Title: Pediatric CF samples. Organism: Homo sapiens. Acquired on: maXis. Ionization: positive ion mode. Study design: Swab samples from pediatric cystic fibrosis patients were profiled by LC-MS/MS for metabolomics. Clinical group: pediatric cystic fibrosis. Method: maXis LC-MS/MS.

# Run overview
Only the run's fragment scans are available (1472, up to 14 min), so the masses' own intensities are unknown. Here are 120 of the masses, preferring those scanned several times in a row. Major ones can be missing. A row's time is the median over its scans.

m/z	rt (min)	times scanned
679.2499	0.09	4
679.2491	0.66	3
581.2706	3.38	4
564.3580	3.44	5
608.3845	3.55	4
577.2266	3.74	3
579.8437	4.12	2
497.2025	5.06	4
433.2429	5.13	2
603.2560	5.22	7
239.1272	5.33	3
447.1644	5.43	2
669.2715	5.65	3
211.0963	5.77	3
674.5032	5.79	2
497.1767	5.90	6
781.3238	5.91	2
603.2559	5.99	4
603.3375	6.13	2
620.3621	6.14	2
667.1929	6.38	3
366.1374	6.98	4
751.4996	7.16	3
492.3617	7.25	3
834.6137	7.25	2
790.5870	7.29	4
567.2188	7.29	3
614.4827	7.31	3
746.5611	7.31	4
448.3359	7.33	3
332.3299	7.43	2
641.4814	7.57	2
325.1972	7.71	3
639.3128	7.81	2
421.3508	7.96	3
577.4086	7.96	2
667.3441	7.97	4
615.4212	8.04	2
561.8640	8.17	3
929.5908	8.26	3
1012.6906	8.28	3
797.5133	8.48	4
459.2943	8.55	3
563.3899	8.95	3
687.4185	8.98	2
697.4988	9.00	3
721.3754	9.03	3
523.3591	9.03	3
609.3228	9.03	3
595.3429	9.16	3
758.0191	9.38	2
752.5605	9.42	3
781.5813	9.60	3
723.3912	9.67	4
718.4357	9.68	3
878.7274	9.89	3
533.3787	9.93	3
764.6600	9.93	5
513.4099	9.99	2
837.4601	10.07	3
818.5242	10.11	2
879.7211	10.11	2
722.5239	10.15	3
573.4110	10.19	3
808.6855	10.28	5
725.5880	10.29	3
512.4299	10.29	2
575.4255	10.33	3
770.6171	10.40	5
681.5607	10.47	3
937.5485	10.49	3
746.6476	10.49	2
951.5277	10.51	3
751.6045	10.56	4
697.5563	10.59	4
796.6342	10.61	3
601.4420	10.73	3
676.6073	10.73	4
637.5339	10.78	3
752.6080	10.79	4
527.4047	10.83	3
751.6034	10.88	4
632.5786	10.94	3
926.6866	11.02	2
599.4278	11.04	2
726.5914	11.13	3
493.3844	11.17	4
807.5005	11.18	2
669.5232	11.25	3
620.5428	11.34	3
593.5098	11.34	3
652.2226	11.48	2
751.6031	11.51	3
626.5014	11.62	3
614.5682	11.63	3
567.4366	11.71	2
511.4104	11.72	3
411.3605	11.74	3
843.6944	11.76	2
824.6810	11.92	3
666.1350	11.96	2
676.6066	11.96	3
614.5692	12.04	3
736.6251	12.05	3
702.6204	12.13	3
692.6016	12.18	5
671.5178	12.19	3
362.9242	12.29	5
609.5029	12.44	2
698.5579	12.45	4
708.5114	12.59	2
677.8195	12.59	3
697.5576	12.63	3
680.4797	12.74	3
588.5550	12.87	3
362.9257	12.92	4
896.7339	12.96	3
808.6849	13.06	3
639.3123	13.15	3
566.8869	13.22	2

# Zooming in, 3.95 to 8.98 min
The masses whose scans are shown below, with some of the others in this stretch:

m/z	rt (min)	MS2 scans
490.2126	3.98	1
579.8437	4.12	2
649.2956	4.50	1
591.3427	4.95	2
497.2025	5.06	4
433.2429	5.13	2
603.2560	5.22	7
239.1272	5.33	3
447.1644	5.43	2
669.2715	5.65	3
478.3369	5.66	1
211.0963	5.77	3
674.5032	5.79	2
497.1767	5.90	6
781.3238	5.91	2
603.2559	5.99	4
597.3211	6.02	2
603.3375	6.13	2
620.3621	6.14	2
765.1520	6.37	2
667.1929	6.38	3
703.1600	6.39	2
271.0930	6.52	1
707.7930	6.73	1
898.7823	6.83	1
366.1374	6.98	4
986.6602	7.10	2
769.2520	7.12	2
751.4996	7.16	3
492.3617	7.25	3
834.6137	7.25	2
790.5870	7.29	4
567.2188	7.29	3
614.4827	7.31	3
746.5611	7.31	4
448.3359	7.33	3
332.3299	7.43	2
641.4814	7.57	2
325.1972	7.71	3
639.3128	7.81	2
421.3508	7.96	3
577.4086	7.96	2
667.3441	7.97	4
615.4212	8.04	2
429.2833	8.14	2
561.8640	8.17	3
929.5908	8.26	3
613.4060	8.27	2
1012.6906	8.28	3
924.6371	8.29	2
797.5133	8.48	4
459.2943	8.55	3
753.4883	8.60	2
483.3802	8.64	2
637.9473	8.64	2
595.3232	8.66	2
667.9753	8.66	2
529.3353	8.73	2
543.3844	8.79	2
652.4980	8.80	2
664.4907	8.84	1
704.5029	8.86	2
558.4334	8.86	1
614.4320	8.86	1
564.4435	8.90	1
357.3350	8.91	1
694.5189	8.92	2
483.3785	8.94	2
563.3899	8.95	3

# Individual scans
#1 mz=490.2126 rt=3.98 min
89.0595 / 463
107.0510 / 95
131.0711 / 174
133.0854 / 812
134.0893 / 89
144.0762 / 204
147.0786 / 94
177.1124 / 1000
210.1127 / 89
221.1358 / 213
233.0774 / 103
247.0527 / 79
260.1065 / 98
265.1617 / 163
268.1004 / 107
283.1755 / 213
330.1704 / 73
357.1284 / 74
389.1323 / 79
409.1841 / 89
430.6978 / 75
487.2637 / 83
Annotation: Low-mass fragments fit 144.0762 C5H10N3O2+, 89.0595 C4H9O2+. Possible markers: 89.0595 (polyethylene glycol unit). No confident formula. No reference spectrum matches.

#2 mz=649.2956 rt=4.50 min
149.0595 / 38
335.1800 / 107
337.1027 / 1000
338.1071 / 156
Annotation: Ranked ion formulas (unconfirmed): C35H46NaO10+, score 0.41; C32H45N2O12+, score 0.17. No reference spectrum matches.

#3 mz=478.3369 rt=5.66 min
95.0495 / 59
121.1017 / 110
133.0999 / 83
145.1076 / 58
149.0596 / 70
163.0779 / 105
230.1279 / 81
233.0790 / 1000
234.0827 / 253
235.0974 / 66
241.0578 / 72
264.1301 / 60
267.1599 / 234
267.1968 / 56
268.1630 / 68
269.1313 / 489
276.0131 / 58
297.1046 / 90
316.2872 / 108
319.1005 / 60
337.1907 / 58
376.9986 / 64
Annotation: Low-mass fragments fit 145.1076 C5H13N4O+, 121.1017 C9H13+, 95.0495 C6H7O+. No confident formula. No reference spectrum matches.

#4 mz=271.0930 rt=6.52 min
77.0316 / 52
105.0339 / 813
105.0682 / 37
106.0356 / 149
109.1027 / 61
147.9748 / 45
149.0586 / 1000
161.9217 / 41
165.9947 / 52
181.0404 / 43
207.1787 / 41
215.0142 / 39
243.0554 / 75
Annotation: Ranked ion formulas (unconfirmed): C9H20O7P+, score 0.45. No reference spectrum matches.

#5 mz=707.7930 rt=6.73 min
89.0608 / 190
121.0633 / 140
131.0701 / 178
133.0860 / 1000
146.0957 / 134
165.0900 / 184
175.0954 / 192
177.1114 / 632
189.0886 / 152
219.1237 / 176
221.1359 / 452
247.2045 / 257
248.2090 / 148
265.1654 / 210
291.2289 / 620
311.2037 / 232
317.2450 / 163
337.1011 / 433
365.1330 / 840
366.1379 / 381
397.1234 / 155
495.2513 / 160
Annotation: Low-mass fragments fit 146.0957 C10H12N+, 133.0860 C6H13O3+, 131.0701 C6H11O3+. Possible markers: 133.0860 (polyethylene glycol unit). No confident formula. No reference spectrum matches.

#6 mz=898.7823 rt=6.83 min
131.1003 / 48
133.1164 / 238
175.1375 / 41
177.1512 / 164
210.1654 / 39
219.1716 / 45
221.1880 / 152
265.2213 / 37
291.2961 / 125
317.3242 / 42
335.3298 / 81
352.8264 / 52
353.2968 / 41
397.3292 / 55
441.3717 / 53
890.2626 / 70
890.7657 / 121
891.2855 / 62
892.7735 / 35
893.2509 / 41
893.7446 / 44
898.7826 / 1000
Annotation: Ion formula probably C57H104NO6+.

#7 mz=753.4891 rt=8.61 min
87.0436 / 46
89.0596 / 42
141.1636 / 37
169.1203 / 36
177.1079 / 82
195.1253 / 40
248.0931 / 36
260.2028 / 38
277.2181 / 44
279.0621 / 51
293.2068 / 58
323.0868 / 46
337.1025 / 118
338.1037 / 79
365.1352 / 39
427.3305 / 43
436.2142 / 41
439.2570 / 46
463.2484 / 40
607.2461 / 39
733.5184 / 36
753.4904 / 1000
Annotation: Low-mass fragments fit 141.1636 C10H21+, 89.0596 C4H9O2+, 87.0436 C4H7O2+. Possible markers: 89.0596 (polyethylene glycol unit). No confident formula. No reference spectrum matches.

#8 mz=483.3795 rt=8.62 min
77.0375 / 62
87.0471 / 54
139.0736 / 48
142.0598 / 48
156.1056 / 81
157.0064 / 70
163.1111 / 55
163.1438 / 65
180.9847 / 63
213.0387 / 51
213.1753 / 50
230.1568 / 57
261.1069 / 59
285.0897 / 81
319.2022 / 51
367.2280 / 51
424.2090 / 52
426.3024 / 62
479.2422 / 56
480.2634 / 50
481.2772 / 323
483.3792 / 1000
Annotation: Low-mass fragments fit 163.1438 C7H19N2O2+, 77.0375 C6H5+. No confident formula. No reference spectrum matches.

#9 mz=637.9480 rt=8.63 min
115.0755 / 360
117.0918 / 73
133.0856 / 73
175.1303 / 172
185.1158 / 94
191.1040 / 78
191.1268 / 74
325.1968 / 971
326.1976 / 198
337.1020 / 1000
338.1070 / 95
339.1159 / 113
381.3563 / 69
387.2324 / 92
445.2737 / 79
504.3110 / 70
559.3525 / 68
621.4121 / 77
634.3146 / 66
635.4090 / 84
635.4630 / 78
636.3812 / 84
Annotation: Low-mass fragments fit 133.0856 C6H13O3+, 115.0755 C6H11O2+. No confident formula. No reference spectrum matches.

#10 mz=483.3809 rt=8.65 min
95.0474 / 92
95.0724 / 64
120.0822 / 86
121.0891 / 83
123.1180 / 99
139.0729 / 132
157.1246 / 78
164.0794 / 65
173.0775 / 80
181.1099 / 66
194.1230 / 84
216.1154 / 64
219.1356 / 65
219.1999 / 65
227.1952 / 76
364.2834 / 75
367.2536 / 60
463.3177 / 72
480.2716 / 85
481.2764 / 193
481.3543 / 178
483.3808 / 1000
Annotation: No confident formula. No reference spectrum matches.

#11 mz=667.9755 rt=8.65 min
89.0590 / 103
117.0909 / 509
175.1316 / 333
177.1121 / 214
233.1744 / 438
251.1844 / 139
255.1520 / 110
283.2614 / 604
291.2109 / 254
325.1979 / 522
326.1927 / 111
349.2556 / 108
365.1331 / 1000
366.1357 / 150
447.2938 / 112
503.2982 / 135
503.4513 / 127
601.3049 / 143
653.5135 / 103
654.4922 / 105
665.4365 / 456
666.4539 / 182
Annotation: Low-mass fragments fit 117.0909 C6H13O2+, 89.0590 C4H9O2+. No confident formula. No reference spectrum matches.

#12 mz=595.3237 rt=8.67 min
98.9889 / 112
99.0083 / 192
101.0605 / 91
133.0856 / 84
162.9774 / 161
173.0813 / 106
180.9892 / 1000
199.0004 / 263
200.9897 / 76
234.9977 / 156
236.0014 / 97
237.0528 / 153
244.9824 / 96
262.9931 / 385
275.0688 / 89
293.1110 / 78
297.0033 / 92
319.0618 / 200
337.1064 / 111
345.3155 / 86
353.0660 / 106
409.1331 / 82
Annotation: Low-mass fragments fit 133.0856 C6H13O3+. No confident formula. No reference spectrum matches.

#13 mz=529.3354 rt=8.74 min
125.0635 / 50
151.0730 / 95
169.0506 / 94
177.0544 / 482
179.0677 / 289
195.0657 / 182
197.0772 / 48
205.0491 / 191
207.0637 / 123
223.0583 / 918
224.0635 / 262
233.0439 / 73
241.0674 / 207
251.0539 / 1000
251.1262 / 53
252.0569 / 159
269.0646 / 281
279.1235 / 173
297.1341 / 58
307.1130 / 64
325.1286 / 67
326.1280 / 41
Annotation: Ion formula probably C28H49O9+. Another ion of the same compound would help confirm this. (p = 0.84).
Fragment ions:
177.0544 = C10H9O3+
205.0491 = C11H9O4+
207.0637 = C11H11O4+
223.0583 = C11H11O5+
233.0439 = C12H9O5+
251.0539 = C12H11O6+
251.1262 = C14H19O4+
269.0646 = C12H13O7+

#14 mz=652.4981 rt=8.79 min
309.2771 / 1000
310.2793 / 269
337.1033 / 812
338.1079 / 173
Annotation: Tentatively CCCCCCCCC=CCCCCCCCC(=O)OCCOCCOCCOCCOCCOCCOCCOCCO or a related isomer (C34H66O10, [M+NH4]+).

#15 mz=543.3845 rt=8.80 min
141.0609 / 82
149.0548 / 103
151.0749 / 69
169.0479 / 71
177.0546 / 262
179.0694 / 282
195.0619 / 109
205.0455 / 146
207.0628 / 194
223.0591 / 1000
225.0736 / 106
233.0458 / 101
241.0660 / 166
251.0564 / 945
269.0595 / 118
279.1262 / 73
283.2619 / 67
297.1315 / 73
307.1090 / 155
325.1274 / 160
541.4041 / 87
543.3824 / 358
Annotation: Ion formula probably C28H56NaO8+. Another ion of the same compound would help confirm this.

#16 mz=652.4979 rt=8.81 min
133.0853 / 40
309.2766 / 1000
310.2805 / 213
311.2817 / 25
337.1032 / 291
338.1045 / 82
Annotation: Tentatively CCCCCCCCC=CCCCCCCCC(=O)OCCOCCOCCOCCOCCOCCOCCOCCO or a related isomer (C34H66O10, [M+NH4]+). (p = 0.59). Class: Fatty Acyls.
Fragment ions:
309.2766 = C20H37O2+

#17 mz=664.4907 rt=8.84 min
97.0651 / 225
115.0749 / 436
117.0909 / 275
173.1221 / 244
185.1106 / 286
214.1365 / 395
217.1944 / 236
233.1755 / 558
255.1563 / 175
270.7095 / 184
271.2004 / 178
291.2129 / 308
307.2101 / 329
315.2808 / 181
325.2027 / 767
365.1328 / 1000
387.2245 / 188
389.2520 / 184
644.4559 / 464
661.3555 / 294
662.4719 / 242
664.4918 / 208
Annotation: Ion formula probably C35H71NO8P+. A better scan would help confirm this.

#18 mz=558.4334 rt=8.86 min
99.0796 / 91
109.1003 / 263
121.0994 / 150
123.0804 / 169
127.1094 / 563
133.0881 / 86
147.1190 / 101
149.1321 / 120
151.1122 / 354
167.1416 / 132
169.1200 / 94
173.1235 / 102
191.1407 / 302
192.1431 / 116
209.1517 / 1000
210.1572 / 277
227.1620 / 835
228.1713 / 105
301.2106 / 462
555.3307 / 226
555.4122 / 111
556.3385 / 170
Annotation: Ion formula probably C31H60NO7+. A better scan would help confirm this.

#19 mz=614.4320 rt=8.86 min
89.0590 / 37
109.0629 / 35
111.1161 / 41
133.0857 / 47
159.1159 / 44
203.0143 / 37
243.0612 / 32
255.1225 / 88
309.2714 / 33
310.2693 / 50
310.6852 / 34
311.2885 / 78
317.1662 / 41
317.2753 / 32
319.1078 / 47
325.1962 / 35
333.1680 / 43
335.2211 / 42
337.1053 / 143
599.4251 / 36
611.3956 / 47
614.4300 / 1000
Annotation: Low-mass fragments fit 159.1159 C12H15+, 133.0857 C6H13O3+, 111.1161 C8H15+, 89.0590 C4H9O2+. Possible markers: 133.0857 (polyethylene glycol unit), 89.0590 (polyethylene glycol unit). No confident formula. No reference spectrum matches.

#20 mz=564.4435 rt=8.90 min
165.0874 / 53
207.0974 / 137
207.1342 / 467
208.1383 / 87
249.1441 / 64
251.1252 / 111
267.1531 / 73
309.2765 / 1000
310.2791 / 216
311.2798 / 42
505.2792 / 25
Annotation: Tentatively CCCCCCCCC=CCCCCCCCC(=O)OCCOCCOCCOCCOCCOCCO or a related isomer (C30H58O8, [M+NH4]+). (p = 0.64).
Fragment ions:
309.2765 = C20H37O2+

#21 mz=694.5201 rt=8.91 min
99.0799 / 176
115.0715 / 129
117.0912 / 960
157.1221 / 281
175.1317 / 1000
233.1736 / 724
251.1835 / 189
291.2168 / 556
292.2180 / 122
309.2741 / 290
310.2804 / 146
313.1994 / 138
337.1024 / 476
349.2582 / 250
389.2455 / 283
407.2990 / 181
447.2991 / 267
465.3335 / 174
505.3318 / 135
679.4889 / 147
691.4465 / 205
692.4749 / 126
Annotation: Low-mass fragments fit 157.1221 C9H17O2+, 117.0912 C6H13O2+. No confident formula. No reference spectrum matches.

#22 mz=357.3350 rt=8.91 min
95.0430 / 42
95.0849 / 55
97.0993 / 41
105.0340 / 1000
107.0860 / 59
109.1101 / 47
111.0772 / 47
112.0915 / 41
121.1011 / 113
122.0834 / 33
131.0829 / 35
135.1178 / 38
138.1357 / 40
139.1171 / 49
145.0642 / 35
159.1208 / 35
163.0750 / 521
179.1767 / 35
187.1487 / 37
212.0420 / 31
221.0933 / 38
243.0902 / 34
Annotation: Ion formula probably C22H45O3+.

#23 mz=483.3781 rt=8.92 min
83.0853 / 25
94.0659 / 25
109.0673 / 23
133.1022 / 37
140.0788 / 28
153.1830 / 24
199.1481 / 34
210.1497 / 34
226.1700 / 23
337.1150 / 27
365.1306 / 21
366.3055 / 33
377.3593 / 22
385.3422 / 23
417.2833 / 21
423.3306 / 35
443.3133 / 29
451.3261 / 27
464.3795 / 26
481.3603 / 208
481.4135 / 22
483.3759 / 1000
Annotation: Low-mass fragments fit 83.0853 C6H11+. No confident formula. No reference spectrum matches.

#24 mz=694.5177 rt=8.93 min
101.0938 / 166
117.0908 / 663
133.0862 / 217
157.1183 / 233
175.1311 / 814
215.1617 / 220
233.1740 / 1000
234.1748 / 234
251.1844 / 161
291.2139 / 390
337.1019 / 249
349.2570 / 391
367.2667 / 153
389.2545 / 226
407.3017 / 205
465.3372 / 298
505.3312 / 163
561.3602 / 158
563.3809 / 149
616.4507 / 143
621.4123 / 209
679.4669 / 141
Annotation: Low-mass fragments fit 133.0862 C6H13O3+, 117.0908 C6H13O2+. Possible markers: 133.0862 (polyethylene glycol unit). No confident formula. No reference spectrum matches.

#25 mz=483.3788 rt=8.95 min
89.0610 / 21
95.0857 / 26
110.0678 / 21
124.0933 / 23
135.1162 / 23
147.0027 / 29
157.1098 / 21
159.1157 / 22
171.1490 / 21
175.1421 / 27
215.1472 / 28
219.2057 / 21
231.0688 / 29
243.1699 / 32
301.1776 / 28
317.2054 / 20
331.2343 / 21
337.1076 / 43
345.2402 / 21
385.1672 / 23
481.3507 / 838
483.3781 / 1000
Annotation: Ion formula probably C30H52NaO3+. A better scan would help confirm this.

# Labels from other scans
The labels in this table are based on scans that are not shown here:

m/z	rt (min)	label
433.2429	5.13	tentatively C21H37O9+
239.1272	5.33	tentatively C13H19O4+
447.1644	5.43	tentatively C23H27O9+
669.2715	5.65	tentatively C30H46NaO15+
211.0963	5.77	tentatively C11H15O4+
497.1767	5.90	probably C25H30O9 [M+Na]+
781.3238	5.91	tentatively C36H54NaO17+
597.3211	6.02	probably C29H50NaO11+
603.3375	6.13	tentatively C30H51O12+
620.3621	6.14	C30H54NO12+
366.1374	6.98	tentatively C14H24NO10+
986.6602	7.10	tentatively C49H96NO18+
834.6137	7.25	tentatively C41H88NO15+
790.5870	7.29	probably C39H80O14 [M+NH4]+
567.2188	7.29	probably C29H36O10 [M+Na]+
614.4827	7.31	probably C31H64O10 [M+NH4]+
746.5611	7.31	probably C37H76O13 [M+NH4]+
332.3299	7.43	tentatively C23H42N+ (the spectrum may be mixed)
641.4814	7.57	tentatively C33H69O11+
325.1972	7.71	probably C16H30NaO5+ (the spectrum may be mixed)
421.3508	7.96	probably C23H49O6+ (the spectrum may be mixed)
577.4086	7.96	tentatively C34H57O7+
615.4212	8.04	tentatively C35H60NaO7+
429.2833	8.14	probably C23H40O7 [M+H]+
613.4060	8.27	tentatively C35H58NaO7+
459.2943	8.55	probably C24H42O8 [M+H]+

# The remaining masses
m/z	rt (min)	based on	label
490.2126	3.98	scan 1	unassigned
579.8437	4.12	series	probably an ethoxylated polymer, in a series 44.026 Da apart in neutral mass
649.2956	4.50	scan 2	unassigned
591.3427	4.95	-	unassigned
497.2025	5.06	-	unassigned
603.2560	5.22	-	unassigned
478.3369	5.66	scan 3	unassigned
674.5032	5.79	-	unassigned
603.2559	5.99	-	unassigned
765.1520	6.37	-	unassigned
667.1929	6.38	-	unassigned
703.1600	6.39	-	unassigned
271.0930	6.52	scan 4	unassigned
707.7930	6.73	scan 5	unassigned
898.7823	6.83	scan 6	tentatively C57H104NO6+
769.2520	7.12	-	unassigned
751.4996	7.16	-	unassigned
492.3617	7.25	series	probably an ethoxylated polymer, in a series 44.026 Da apart in neutral mass
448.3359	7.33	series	probably an ethoxylated polymer, in a series 44.026 Da apart in neutral mass
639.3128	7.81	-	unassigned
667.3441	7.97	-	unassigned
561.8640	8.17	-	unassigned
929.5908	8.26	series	probably an ethoxylated polymer, in a series 44.026 Da apart in neutral mass
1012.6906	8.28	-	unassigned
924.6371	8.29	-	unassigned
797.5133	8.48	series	probably an ethoxylated polymer, in a series 44.026 Da apart in neutral mass
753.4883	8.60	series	probably an ethoxylated polymer, in a series 44.026 Da apart in neutral mass
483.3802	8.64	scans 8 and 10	unassigned
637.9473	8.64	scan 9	unassigned
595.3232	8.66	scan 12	unassigned
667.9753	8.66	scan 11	unassigned
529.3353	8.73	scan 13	tentatively C28H49O9+
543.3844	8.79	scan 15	tentatively C28H56NaO8+
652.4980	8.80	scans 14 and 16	tentatively CCCCCCCCC=CCCCCCCCC(=O)OCCOCCOCCOCCOCCOCCOCCOCCO or an isomer, C34H66O10 [M+NH4]+, usually a lab contaminant
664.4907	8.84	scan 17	tentatively C35H71NO8P+
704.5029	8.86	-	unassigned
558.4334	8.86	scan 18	tentatively C31H60NO7+
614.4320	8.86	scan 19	unassigned
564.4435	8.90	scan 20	tentatively CCCCCCCCC=CCCCCCCCC(=O)OCCOCCOCCOCCOCCOCCO or an isomer, C30H58O8 [M+NH4]+, usually a lab contaminant
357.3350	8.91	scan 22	tentatively C22H45O3+
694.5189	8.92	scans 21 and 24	unassigned
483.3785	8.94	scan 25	tentatively C30H52NaO3+
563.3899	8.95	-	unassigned